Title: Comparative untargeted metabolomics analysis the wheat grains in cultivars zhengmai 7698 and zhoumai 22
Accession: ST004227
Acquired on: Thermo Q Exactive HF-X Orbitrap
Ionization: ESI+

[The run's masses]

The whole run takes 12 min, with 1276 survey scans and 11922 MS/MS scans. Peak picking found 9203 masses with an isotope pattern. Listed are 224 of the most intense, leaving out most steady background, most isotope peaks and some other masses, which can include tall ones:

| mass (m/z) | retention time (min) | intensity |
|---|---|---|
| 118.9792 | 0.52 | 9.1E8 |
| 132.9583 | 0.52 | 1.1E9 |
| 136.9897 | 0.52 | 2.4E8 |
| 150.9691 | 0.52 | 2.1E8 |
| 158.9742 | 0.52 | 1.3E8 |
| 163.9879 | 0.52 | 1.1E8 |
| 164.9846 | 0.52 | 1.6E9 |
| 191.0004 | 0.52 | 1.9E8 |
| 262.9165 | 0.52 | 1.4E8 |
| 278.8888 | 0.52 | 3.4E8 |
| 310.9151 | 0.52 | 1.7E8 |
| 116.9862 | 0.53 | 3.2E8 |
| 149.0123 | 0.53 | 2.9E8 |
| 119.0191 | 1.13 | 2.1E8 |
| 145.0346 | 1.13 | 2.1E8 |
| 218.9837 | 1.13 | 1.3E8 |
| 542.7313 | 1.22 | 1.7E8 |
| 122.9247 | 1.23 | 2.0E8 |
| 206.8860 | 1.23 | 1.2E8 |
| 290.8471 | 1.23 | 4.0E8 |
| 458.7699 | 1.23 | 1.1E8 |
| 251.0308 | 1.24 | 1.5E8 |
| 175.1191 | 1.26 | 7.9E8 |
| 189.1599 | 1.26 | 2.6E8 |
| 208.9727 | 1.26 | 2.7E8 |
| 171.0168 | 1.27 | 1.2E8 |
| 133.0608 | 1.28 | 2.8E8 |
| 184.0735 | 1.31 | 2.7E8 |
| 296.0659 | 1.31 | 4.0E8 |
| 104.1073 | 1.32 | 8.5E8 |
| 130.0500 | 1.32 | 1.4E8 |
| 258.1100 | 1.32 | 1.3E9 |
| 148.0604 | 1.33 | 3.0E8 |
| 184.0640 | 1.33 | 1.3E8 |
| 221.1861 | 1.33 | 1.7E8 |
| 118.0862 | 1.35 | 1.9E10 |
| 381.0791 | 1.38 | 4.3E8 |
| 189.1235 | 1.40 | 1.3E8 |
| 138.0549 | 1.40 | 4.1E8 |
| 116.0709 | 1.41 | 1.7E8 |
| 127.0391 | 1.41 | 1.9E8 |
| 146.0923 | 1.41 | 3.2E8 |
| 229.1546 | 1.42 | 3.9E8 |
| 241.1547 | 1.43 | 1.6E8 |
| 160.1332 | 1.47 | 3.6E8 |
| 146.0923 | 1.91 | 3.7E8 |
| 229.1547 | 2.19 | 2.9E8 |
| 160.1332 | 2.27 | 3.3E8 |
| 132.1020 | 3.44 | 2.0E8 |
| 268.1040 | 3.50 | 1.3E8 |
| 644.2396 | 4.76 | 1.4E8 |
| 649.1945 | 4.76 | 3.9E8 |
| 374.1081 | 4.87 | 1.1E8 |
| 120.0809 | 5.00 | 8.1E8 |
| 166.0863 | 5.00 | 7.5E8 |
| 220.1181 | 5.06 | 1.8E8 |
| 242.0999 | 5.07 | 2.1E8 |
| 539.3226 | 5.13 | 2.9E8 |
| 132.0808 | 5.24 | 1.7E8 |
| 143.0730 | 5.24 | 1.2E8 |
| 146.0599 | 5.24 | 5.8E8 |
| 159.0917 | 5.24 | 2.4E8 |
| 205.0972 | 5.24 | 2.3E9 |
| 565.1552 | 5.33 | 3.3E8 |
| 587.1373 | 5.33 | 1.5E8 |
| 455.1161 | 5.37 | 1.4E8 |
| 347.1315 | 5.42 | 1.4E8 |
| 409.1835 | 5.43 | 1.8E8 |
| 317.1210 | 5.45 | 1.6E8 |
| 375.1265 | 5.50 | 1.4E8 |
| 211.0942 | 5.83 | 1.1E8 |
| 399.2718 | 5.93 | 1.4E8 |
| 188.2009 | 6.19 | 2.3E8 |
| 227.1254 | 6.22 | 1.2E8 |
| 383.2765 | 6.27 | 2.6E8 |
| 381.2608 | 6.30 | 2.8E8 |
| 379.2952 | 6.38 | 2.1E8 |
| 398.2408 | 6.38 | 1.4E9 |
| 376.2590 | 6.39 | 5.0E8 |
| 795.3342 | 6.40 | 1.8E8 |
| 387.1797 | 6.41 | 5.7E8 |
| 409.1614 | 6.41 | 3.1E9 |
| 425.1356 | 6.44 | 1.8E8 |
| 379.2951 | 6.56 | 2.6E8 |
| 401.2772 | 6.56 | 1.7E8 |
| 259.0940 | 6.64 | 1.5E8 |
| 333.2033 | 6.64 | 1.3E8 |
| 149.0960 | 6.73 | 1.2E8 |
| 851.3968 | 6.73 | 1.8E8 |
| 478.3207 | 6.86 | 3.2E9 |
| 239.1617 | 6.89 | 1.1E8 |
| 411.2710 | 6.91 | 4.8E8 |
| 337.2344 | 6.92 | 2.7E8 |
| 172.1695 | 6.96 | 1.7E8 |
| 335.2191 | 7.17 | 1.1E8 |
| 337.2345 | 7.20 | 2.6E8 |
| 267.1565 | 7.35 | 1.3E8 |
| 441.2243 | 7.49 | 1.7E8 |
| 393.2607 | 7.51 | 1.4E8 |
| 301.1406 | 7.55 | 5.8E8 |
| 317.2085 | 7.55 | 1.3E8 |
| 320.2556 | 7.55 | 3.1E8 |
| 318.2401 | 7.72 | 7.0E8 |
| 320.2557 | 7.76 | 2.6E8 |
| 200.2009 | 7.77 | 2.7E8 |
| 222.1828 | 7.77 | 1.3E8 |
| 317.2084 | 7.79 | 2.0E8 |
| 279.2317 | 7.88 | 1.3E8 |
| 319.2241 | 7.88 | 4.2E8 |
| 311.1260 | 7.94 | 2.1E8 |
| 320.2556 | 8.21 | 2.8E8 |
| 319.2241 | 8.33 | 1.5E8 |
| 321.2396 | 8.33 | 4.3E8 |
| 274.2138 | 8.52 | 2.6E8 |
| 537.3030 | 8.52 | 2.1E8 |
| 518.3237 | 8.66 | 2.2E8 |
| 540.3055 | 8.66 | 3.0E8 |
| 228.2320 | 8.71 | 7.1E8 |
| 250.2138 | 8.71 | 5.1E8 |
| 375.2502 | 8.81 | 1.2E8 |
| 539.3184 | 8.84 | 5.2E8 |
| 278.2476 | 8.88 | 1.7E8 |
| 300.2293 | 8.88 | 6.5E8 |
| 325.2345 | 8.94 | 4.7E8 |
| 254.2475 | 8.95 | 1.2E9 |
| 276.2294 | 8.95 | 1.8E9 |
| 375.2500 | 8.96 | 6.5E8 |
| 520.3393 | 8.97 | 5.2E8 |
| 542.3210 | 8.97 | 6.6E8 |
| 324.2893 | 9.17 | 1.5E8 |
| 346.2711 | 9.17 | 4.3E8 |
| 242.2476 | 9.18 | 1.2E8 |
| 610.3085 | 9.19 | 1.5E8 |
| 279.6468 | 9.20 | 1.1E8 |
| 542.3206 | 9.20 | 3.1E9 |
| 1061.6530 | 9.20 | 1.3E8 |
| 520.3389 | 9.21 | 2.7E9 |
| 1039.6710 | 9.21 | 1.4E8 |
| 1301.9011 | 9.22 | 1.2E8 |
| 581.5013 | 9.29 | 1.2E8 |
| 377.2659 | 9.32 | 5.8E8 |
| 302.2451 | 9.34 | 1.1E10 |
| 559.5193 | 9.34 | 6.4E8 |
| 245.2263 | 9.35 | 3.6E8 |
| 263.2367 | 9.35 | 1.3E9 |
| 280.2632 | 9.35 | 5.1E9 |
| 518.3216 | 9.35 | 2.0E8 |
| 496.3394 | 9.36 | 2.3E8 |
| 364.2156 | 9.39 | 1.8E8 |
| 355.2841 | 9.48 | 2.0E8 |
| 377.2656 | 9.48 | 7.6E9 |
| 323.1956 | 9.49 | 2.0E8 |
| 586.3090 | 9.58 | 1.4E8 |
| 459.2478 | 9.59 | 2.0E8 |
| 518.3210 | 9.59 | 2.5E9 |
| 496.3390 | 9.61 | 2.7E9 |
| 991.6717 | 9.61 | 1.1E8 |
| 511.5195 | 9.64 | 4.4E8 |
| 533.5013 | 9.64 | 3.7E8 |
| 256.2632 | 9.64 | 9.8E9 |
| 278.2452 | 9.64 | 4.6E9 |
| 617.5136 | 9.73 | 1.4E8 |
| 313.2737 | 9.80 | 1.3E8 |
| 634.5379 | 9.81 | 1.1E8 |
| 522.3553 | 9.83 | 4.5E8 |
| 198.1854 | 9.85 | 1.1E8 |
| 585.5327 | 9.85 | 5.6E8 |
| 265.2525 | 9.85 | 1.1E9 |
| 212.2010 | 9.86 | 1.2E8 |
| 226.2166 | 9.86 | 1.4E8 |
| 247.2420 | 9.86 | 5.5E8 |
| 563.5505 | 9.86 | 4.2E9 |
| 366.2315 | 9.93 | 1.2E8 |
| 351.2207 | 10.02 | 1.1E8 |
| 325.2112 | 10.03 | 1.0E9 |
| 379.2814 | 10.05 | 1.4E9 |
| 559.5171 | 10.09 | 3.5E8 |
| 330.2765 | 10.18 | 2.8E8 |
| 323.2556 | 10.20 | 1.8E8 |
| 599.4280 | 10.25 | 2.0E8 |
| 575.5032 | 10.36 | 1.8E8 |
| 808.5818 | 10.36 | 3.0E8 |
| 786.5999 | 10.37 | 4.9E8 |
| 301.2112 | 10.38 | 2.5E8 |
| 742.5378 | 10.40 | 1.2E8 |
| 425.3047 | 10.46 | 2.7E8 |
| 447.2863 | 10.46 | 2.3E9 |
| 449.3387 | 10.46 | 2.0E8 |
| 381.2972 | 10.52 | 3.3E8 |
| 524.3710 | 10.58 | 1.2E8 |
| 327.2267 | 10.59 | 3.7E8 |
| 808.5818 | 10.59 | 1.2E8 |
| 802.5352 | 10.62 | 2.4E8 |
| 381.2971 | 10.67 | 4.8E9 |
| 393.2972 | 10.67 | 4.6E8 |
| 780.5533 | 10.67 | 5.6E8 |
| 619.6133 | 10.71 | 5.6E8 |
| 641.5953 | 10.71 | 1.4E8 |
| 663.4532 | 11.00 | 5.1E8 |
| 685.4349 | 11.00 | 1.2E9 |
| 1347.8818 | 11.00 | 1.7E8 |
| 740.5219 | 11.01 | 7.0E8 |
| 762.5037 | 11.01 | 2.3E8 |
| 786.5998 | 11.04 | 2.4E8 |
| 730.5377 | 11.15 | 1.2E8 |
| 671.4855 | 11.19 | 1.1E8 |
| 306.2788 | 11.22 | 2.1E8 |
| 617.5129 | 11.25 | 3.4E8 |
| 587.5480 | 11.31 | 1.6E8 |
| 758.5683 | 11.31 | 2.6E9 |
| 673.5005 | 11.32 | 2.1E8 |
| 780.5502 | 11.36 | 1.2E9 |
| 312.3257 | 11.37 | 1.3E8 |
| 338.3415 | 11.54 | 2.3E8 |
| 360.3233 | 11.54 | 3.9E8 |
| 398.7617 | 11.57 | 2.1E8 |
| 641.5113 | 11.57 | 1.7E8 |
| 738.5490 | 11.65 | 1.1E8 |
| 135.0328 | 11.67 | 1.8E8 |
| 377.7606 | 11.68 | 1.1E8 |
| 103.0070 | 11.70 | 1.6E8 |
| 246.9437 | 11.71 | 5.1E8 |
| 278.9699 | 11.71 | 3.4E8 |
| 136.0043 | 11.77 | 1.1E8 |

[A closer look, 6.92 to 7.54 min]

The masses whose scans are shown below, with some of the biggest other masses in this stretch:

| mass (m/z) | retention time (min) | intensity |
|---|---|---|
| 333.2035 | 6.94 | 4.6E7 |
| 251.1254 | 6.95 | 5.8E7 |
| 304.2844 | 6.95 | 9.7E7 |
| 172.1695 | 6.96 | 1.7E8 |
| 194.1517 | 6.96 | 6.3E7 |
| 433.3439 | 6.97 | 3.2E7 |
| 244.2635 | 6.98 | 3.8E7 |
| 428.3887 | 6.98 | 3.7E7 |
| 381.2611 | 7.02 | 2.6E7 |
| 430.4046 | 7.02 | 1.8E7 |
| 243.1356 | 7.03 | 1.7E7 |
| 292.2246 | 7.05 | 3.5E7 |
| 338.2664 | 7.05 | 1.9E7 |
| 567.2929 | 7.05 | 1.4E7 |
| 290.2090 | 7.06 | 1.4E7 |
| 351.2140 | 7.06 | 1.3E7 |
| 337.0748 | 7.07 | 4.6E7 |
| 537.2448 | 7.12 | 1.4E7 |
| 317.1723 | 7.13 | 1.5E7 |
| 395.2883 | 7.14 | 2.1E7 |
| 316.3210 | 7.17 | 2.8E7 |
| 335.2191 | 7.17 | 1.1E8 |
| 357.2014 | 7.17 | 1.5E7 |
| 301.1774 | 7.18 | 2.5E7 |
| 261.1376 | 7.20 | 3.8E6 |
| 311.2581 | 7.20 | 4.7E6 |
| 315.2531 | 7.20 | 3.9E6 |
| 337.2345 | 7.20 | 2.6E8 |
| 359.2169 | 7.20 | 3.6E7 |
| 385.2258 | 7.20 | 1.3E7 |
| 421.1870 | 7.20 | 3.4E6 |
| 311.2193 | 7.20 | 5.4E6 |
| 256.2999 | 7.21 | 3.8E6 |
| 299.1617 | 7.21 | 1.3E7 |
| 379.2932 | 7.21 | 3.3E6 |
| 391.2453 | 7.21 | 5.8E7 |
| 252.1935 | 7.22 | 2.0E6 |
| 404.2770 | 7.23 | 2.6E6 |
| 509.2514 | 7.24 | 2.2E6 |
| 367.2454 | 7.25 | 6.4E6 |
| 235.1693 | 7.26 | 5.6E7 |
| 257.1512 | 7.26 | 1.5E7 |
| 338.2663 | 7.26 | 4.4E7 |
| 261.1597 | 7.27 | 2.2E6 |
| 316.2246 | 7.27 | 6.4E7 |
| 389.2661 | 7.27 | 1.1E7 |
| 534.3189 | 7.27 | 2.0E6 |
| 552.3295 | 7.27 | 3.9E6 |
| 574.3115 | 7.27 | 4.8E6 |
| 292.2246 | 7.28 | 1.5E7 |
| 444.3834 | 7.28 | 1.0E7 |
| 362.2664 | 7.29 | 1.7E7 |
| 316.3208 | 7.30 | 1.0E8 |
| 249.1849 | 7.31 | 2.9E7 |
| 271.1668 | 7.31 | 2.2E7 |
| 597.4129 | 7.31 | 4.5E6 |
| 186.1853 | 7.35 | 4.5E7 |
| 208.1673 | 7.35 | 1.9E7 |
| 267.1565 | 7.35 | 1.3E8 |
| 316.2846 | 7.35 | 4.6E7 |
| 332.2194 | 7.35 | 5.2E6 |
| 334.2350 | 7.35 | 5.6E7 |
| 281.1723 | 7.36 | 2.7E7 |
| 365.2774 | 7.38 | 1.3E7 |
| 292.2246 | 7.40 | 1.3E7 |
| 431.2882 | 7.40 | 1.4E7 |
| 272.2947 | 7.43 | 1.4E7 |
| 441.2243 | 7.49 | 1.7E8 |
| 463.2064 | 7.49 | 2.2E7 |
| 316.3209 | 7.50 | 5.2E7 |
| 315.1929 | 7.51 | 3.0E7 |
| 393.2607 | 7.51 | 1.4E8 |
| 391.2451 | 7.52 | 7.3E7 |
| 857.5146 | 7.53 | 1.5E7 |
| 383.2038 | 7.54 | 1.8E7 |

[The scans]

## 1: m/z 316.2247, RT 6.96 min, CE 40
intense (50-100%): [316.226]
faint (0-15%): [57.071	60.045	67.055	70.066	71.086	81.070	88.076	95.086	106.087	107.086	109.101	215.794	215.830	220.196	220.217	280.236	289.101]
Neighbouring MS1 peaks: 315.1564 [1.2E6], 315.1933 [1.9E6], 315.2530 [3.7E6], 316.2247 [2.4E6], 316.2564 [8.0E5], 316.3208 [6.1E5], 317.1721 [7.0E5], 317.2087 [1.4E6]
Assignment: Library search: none. Formula: undetermined. Fragments with one fitting formula: 109.101 C8H13+, 107.086 C8H11+, 106.087 C4H12NO2+, 95.086 C7H11+, 88.076 C4H10NO+, 81.070 C6H9+, 71.086 C5H11+, 70.066 C4H8N+, 67.055 C5H7+, 60.045 C2H6NO+, 57.071 C4H9+.

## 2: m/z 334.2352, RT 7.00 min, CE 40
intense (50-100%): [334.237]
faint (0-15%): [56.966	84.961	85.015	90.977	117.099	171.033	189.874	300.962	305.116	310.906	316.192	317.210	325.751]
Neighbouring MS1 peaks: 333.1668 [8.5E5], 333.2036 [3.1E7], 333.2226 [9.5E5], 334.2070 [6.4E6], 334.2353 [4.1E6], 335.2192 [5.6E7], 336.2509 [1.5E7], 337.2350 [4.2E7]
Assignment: Best ion formula, uncertain: C18H33NNaO3+. A better scan would help confirm this. The spectrum may be mixed.

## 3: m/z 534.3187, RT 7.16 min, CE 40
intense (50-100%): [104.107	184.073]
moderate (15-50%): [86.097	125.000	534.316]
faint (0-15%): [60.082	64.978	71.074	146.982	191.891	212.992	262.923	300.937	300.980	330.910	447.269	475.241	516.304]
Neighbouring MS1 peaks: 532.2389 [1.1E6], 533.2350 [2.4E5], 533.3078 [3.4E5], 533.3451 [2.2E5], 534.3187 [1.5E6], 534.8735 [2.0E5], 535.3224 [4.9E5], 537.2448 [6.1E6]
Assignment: Tentatively the lipid PC 18:2 (C26H48NO8P, [M+H]+). Estimated probability 0.69.
Assigned peaks: 60.082: C3H10N+; 86.097: C5H12N+; 104.107: C5H14NO+; 125.000: C2H6O4P+; 184.073: C5H15NO4P+; 534.316: C26H49NO8P+ precursor

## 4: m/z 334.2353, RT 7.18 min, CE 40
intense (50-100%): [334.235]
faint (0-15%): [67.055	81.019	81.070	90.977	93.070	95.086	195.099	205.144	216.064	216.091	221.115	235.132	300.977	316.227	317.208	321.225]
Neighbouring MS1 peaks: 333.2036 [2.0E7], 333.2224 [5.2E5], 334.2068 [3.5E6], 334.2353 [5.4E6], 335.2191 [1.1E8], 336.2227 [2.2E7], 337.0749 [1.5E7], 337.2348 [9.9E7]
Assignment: Best ion formula, uncertain: C18H33NNaO3+. A better scan would help confirm this.

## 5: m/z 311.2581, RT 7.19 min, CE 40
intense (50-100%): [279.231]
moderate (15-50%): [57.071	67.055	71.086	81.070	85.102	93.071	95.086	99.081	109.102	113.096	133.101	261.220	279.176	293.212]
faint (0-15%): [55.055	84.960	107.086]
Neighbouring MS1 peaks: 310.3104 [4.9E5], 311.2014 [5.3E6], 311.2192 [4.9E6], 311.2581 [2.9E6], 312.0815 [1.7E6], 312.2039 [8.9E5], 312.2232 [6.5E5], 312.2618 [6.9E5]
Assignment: Composition C19H35O3+; not identified further. Estimated probability 0.98. The spectrum may be mixed.
Assigned peaks: 55.055: C4H7+; 57.071: C4H9+; 67.055: C5H7+; 71.086: C5H11+; 81.070: C6H9+; 85.102: C6H13+; 93.071: C7H9+; 95.086: C7H11+; 99.081: C6H11O+; 107.086: C8H11+; 109.102: C8H13+; 113.096: C7H13O+; 133.101: C10H13+

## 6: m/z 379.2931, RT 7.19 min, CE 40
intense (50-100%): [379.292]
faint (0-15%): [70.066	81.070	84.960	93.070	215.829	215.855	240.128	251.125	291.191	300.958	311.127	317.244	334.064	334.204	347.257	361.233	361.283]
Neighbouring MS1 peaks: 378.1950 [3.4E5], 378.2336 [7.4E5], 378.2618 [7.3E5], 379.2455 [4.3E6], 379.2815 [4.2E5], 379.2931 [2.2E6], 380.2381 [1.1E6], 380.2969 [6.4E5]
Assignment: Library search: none. Formula: undetermined. Fragments with one fitting formula: 93.070 C7H9+, 81.070 C6H9+, 70.066 C4H8N+. The spectrum may be mixed.

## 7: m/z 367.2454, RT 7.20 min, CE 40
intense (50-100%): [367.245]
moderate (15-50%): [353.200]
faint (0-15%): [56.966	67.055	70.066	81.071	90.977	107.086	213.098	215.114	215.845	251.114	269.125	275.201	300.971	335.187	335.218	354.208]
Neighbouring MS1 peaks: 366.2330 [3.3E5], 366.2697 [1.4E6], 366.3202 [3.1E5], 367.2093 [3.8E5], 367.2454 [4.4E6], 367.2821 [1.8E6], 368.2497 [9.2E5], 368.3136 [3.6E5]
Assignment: Best ion formula, uncertain: C19H36NaO5+. Another ion of the same compound would help confirm this.

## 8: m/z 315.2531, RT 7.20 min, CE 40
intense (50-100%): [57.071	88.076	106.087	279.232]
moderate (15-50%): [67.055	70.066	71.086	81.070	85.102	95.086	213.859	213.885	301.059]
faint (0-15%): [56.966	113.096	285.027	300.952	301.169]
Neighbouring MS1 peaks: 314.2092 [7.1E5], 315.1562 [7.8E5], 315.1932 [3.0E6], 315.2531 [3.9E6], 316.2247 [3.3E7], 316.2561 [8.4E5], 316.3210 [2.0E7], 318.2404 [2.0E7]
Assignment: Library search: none. Formula: undetermined. Precursor loses 2 H2O to 279.232. Fragments with one fitting formula: 106.087 C4H12NO2+, 95.086 C7H11+, 88.076 C4H10NO+, 85.102 C6H13+, 81.070 C6H9+, 71.086 C5H11+, 70.066 C4H8N+, 67.055 C5H7+, 57.071 C4H9+. The spectrum may be mixed.

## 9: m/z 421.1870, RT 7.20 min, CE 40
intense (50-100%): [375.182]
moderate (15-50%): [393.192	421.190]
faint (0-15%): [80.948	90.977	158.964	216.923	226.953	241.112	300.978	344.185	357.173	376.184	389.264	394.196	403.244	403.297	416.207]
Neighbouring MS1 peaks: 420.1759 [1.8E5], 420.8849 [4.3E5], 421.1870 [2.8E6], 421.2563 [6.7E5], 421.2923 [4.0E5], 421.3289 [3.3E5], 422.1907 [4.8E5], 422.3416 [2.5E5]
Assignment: Best ion formula, uncertain: C15H29N6O6S+. This spectrum alone may not be enough to confirm it. Estimated probability 0.73.
Assigned peaks: 357.173: C14H25N6O3S+; 375.182: C14H27N6O4S+; 393.192: C14H29N6O5S+; 421.190: C15H29N6O6S+ precursor
Possible structures for C15H28N6O6S [M+H]+ (probability): Arg-Asp-Met, CSCCC(NC(=O)C(CC(=O)O)NC(=O)C(N)CCCN=C(N)N)C(=O)O: 0.16; other: 0.84

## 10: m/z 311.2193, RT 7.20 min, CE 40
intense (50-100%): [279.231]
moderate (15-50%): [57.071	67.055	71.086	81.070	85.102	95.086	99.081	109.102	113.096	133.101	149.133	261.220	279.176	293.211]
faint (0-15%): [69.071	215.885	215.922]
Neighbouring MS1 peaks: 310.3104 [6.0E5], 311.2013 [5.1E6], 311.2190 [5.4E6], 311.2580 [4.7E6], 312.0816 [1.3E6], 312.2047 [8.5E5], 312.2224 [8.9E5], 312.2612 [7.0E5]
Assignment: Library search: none. Formula: undetermined. Fragments with one fitting formula: 113.096 C7H13O+, 109.102 C8H13+, 99.081 C6H11O+, 95.086 C7H11+, 85.102 C6H13+, 81.070 C6H9+, 71.086 C5H11+, 69.071 C5H9+, 67.055 C5H7+, 57.071 C4H9+. The spectrum may be mixed.

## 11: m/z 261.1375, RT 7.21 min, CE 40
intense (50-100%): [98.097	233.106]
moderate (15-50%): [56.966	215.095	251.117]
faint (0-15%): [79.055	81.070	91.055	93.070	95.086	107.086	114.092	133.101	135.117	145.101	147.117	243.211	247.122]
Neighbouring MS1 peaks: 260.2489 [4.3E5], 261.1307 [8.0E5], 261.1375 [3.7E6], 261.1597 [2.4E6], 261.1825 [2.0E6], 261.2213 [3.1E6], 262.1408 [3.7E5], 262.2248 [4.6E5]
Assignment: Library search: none. Formula: undetermined. Precursor loses C2H4 to 233.106. Fragments with one fitting formula: 145.101 C11H13+, 135.117 C10H15+, 133.101 C10H13+, 114.092 C6H12NO+, 107.086 C8H11+, 98.097 C6H12N+, 95.086 C7H11+, 93.070 C7H9+, 91.055 C7H7+, 81.070 C6H9+, 79.055 C6H7+. The spectrum may be mixed.

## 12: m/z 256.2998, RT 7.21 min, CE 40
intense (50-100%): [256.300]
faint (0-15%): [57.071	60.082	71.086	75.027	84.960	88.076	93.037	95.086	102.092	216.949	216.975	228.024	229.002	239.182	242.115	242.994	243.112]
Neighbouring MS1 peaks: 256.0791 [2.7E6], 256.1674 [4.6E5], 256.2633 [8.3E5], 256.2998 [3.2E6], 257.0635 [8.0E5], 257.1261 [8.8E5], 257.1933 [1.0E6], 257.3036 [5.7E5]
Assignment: Composition C17H38N+; not identified further. The spectrum may be mixed.

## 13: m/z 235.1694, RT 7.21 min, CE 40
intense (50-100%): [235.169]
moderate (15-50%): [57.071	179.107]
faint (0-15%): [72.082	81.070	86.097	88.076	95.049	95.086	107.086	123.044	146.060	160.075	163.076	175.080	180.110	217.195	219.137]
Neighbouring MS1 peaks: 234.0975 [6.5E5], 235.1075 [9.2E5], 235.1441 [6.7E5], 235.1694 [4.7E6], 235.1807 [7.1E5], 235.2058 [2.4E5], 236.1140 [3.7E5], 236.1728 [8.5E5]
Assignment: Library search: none. Formula: undetermined. Precursor loses C4H8 to 179.107. Fragments with one fitting formula: 123.044 C7H7O2+, 86.097 C5H12N+, 72.082 C4H10N+, 57.071 C4H9+.

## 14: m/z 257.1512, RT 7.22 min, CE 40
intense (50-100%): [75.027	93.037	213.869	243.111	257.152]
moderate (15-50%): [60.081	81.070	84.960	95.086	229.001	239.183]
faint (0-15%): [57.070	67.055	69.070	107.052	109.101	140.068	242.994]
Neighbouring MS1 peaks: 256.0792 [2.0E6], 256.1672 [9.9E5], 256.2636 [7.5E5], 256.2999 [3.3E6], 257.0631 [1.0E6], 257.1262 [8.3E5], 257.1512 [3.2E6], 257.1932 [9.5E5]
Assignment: Composition C15H22NaO2+; not identified further. Another ion of the same compound would help confirm this. The spectrum may be mixed.

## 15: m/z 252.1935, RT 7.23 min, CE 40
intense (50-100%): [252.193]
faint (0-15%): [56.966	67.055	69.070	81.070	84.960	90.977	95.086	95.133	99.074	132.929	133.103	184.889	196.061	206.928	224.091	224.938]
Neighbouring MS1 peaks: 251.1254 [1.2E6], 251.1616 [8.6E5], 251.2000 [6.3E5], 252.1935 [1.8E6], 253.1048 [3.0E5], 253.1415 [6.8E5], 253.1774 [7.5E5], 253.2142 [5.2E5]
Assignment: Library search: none. Formula: undetermined. Fragments with one fitting formula: 69.070 C5H9+.

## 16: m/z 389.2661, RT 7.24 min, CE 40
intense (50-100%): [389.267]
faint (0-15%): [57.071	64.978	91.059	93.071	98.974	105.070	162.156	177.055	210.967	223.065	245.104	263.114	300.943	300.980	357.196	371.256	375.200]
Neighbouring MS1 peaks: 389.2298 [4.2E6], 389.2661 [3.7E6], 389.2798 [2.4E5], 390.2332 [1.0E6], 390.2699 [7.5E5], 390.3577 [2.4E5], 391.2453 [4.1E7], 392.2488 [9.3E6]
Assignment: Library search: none. Formula: undetermined. Precursor loses H2O to 371.256. Fragments with one fitting formula: 105.070 C8H9+, 93.071 C7H9+. The spectrum may be mixed.

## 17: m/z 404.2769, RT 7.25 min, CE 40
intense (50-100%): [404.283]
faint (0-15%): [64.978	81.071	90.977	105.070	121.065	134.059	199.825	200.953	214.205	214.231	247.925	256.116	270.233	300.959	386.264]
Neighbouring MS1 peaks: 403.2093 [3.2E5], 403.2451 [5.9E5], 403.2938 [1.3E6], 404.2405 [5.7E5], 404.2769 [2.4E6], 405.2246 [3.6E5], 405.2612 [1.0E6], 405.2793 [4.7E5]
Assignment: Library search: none. Formula: undetermined. Fragments with one fitting formula: 121.065 C8H9O+, 105.070 C8H9+, 81.071 C6H9+.

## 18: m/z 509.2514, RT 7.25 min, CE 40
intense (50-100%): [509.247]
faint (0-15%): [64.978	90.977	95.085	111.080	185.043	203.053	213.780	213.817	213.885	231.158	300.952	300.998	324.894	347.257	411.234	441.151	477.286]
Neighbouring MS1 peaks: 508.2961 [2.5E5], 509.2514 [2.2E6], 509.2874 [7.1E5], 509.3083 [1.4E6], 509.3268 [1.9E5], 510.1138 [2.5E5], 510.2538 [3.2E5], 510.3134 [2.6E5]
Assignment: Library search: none. Formula: undetermined. Fragments with one fitting formula: 95.085 C7H11+. The spectrum may be mixed.

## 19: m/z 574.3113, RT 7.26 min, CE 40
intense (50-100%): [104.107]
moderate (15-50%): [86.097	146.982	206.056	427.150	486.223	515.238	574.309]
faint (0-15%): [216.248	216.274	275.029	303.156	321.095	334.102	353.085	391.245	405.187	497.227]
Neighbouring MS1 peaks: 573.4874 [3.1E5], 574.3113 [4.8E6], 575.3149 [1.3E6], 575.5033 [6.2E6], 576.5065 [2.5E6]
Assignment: Tentatively the lipid LPC 18:2;O2 (C26H50NO9P, [M+Na]+). Estimated probability 0.56.
Assigned peaks: 86.097: C5H12N+; 104.107: C5H14NO+; 146.982: C2H5NaO4P+; 206.056: C5H14NNaO4P+; 334.102: C11H22NNaO7P+; 486.223: C21H38NNaO8P+; 515.238: C23H41NaO9P+; 574.309: C26H50NNaO9P+ precursor

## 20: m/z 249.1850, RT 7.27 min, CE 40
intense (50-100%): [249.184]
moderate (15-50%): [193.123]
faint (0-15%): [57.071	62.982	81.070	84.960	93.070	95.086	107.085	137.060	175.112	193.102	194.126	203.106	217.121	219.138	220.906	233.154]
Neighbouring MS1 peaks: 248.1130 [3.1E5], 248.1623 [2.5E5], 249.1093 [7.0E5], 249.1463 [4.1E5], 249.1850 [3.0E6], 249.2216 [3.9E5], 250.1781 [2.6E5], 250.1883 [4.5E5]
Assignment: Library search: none. Candidate ion formulas, none certain: C16H25O2+ 0.89. If C16H25O2+: peaks explained: 233.154 C15H21O2+, 193.123 C12H17O2+, 137.060 C8H9O2+, 81.070 C6H9+, 57.071 C4H9+. Precursor loses C4H8 to 193.123.

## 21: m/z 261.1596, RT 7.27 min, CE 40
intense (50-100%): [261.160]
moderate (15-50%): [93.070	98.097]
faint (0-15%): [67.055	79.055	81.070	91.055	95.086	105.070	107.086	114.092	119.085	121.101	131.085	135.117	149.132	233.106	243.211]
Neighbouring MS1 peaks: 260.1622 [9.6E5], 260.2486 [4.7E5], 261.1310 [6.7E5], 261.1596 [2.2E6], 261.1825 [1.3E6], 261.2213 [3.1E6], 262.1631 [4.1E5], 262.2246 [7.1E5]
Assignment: Likely formula C15H20N2O2 ([M+H]+, ion C15H21N2O2+). Estimated probability 0.76. The spectrum may be mixed.
Assigned peaks: 67.055: C5H7+; 79.055: C6H7+; 81.070: C6H9+; 91.055: C7H7+; 93.070: C7H9+; 95.086: C7H11+; 98.097: C6H12N+; 105.070: C8H9+; 107.086: C8H11+; 114.092: C6H12NO+; 119.085: C9H11+; 121.101: C9H13+; 131.085: C10H11+; 135.117: C10H15+; 149.132: C11H17+; 261.160: C15H21N2O2+ precursor

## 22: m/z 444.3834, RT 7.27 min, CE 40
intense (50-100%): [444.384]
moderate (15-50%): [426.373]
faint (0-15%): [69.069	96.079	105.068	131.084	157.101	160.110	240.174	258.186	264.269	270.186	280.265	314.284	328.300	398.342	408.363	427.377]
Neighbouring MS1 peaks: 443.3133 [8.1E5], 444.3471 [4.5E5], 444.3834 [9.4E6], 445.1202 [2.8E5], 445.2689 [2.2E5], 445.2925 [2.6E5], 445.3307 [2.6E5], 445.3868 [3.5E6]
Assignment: Best ion formula, uncertain: C29H50NO2+. Estimated probability 0.81.
Assigned peaks: 157.101: C12H13+; 240.174: C17H22N+; 258.186: C17H24NO+; 264.269: C18H34N+; 314.284: C22H36N+; 398.342: C27H44NO+; 408.363: C29H46N+; 426.373: C29H48NO+; 444.384: C29H50NO2+ precursor

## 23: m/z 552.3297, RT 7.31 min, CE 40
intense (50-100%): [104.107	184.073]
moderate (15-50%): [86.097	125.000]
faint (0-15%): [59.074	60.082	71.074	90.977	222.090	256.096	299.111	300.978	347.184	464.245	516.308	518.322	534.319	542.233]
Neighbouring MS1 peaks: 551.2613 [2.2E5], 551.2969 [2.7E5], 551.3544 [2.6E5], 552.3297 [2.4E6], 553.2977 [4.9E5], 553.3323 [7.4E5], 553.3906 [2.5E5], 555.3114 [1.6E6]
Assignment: Comes out with scan 19, and together they fit one molecule, C26H50NO9P, as [M+Na]+ there and [M+H]+ here. Tentatively the lipid LPC 18:2;O2 (C26H50NO9P, [M+H]+). Estimated probability 0.90.
Assigned peaks: 60.082: C3H10N+; 86.097: C5H12N+; 104.107: C5H14NO+; 125.000: C2H6O4P+; 184.073: C5H15NO4P+; 534.319: C26H49NO8P+

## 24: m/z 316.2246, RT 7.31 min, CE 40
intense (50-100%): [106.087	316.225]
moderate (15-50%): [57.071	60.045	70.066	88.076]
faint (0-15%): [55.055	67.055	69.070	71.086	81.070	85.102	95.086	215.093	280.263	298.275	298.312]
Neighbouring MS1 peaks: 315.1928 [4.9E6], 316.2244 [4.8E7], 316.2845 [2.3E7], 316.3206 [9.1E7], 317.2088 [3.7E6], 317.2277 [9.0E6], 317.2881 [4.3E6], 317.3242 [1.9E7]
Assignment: Composition C18H31NNaO2+; not identified further. Another ion of the same compound would help confirm this. Estimated probability 0.98.
Assigned peaks: 57.071: C4H9+; 60.045: C2H6NO+; 70.066: C4H8N+; 71.086: C5H11+; 85.102: C6H13+; 88.076: C4H10NO+; 106.087: C4H12NO2+; 316.225: C18H31NNaO2+ precursor

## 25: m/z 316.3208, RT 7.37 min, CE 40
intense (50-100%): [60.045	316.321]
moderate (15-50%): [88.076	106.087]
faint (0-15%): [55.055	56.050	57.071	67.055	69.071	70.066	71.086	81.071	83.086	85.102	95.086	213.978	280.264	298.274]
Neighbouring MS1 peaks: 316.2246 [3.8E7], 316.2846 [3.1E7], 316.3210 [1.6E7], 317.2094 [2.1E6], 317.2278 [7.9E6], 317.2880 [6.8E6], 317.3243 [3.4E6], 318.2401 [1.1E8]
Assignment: Composition C19H42NO2+; not identified further. Estimated probability 0.99.
Assigned peaks: 55.055: C4H7+; 56.050: C3H6N+; 57.071: C4H9+; 60.045: C2H6NO+; 67.055: C5H7+; 69.071: C5H9+; 70.066: C4H8N+; 71.086: C5H11+; 81.071: C6H9+; 83.086: C6H11+; 85.102: C6H13+; 88.076: C4H10NO+; 95.086: C7H11+; 106.087: C4H12NO2+; 316.321: C19H42NO2+ precursor
Possible structures for C19H41NO2 [M+H]+ (probability): 2-[2-hydroxyethyl(pentadecyl)amino]ethanol, CCCCCCCCCCCCCCCN(CCO)CCO: 0.45; other: 0.55

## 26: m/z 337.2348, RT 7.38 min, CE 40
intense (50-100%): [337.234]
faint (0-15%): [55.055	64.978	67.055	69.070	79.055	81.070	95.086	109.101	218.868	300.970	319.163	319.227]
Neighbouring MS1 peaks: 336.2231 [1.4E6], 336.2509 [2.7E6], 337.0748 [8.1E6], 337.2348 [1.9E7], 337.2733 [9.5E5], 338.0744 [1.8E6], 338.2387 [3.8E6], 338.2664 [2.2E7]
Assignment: Tentatively the lipid FA 18:1;O2 (C18H34O4, [M+Na]+). Another ion of the same compound would help confirm this. Estimated probability 0.50.
Assigned peaks: 55.055: C4H7+; 67.055: C5H7+; 69.070: C5H9+; 79.055: C6H7+; 81.070: C6H9+; 95.086: C7H11+; 109.101: C8H13+; 337.234: C18H34NaO4+ precursor

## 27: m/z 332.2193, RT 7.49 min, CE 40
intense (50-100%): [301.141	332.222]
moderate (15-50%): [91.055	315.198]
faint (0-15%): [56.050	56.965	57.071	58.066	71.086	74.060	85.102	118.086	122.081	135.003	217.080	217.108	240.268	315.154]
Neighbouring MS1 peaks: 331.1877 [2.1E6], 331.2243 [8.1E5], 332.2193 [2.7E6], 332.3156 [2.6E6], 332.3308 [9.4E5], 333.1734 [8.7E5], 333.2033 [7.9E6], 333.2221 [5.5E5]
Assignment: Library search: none. Formula: undetermined. Fragments with one fitting formula: 122.081 C4H12NO3+, 118.086 C5H12NO2+, 91.055 C7H7+, 85.102 C6H13+, 74.060 C3H8NO+, 71.086 C5H11+, 58.066 C3H8N+, 57.071 C4H9+, 56.050 C3H6N+. The spectrum may be mixed.

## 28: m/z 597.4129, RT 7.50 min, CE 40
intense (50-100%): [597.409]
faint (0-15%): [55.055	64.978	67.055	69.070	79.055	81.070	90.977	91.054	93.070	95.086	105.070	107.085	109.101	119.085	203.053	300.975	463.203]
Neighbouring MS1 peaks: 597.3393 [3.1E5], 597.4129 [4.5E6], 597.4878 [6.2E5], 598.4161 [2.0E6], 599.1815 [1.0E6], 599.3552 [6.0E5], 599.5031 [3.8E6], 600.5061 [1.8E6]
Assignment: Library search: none. Candidate ion formulas, none certain: C35H58NaO6+ 0.11. Fragments with one fitting formula: 109.101 C8H13+, 107.085 C8H11+, 105.070 C8H9+, 95.086 C7H11+, 93.070 C7H9+, 91.054 C7H7+, 81.070 C6H9+, 79.055 C6H7+, 69.070 C5H9+, 67.055 C5H7+, 55.055 C4H7+.

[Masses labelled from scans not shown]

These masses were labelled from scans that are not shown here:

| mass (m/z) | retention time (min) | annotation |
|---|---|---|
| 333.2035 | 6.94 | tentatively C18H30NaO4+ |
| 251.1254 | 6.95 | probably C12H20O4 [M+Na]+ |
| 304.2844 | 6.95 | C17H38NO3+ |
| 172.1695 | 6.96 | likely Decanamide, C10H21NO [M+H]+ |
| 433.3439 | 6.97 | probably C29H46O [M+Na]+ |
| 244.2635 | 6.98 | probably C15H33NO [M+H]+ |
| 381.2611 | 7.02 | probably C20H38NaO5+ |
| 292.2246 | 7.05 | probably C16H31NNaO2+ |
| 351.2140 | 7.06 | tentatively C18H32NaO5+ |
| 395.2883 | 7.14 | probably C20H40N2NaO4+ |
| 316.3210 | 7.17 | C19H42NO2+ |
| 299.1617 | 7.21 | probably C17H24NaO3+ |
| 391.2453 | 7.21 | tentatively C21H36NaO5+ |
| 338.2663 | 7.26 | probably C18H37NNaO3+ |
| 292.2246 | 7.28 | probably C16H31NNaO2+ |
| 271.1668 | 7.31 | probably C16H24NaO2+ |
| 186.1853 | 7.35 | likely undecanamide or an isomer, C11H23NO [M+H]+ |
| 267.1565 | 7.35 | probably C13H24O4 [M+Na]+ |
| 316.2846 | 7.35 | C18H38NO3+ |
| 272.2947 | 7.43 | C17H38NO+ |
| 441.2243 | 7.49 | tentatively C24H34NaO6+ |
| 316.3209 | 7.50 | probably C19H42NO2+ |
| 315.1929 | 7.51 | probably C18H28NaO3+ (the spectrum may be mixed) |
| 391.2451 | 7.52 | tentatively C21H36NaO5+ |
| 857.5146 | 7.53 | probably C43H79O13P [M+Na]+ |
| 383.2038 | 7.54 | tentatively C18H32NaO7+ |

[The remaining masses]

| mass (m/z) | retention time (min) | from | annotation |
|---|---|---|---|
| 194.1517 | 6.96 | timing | probably [M+Na]+ of the molecule that gives 172.1695 (likely Decanamide) |
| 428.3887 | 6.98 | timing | probably [M+NH4]+ of the molecule that gives 433.3439 (C29H46O) |
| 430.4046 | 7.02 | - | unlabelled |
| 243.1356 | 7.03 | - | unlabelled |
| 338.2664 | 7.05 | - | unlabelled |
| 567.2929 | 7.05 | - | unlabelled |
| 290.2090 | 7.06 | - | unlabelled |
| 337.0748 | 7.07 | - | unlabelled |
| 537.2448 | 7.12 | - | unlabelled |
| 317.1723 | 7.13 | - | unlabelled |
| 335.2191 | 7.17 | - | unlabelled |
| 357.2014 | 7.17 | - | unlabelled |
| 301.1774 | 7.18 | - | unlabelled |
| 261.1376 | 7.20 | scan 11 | unlabelled |
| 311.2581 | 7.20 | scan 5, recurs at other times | C19H35O3+ (the spectrum may be mixed) (perhaps background, or a peak's tail) |
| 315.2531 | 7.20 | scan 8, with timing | probably [M+H]+ of the molecule that gives 337.2345 (tentatively FA 18:1;O2) |
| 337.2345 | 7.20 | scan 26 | tentatively FA 18:1;O2, C18H34O4 [M+Na]+ |
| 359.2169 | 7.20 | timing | probably [M+2Na-H]+ of the molecule that gives 337.2345 (tentatively FA 18:1;O2) |
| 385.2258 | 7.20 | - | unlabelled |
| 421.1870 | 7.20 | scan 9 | tentatively C15H29N6O6S+ |
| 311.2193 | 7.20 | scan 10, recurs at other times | unlabelled (perhaps background, or a peak's tail) |
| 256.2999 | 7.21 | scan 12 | probably C17H38N+ (the spectrum may be mixed) |
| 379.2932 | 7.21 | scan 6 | unlabelled |
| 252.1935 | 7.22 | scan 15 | unlabelled |
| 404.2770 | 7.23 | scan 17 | unlabelled |
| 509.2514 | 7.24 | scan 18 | unlabelled |
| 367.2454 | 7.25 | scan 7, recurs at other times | tentatively C19H36NaO5+ (perhaps background, or a peak's tail) |
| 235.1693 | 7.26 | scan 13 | unlabelled |
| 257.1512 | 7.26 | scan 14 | probably C15H22NaO2+ (the spectrum may be mixed) |
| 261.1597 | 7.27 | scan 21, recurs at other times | probably C15H20N2O2 [M+H]+ (the spectrum may be mixed) (perhaps background, or a peak's tail) |
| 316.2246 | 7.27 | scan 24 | probably C18H31NNaO2+ |
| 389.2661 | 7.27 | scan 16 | unlabelled |
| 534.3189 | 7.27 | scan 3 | tentatively PC 18:2, C26H48NO8P [M+H]+ |
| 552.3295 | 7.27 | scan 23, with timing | probably [M+H]+ of the molecule that gives 574.3115 (tentatively LPC 18:2;O2) |
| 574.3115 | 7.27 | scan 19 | tentatively LPC 18:2;O2, C26H50NO9P [M+Na]+ |
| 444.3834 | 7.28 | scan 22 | tentatively C29H50NO2+ |
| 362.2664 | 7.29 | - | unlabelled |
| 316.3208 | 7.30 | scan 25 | C19H42NO2+ |
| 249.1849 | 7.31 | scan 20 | unlabelled |
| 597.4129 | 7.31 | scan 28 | unlabelled |
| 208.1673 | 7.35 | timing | probably [M+Na]+ of the molecule that gives 186.1853 (likely undecanamide or an isomer) |
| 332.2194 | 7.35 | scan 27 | unlabelled |
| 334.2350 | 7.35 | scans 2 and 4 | tentatively C18H33NNaO3+ (the spectrum may be mixed) |
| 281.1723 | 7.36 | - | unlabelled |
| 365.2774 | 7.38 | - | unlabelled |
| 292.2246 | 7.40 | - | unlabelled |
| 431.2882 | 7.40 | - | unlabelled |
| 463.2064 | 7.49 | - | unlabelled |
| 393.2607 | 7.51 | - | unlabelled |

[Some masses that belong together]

- At 6.96 min, 2 masses probably come from one molecule, likely Decanamide (C10H21NO): 172.1695 [M+H]+ and 194.1517 [M+Na]+.
- At 6.97 min, 2 masses probably come from one molecule, C29H46O: 433.3439 [M+Na]+ and 428.3887 [M+NH4]+.
- At 7.20 min, 3 masses probably come from one molecule, tentatively FA 18:1;O2 (C18H34O4): 337.2345 [M+Na]+, 315.2531 [M+H]+ and 359.2169 [M+2Na-H]+.
- At 7.27 min, 2 masses probably come from one molecule, tentatively LPC 18:2;O2 (C26H50NO9P): 574.3115 [M+Na]+ and 552.3295 [M+H]+.
- At 7.35 min, 2 masses probably come from one molecule, likely undecanamide or an isomer (C11H23NO): 186.1853 [M+H]+ and 208.1673 [M+Na]+.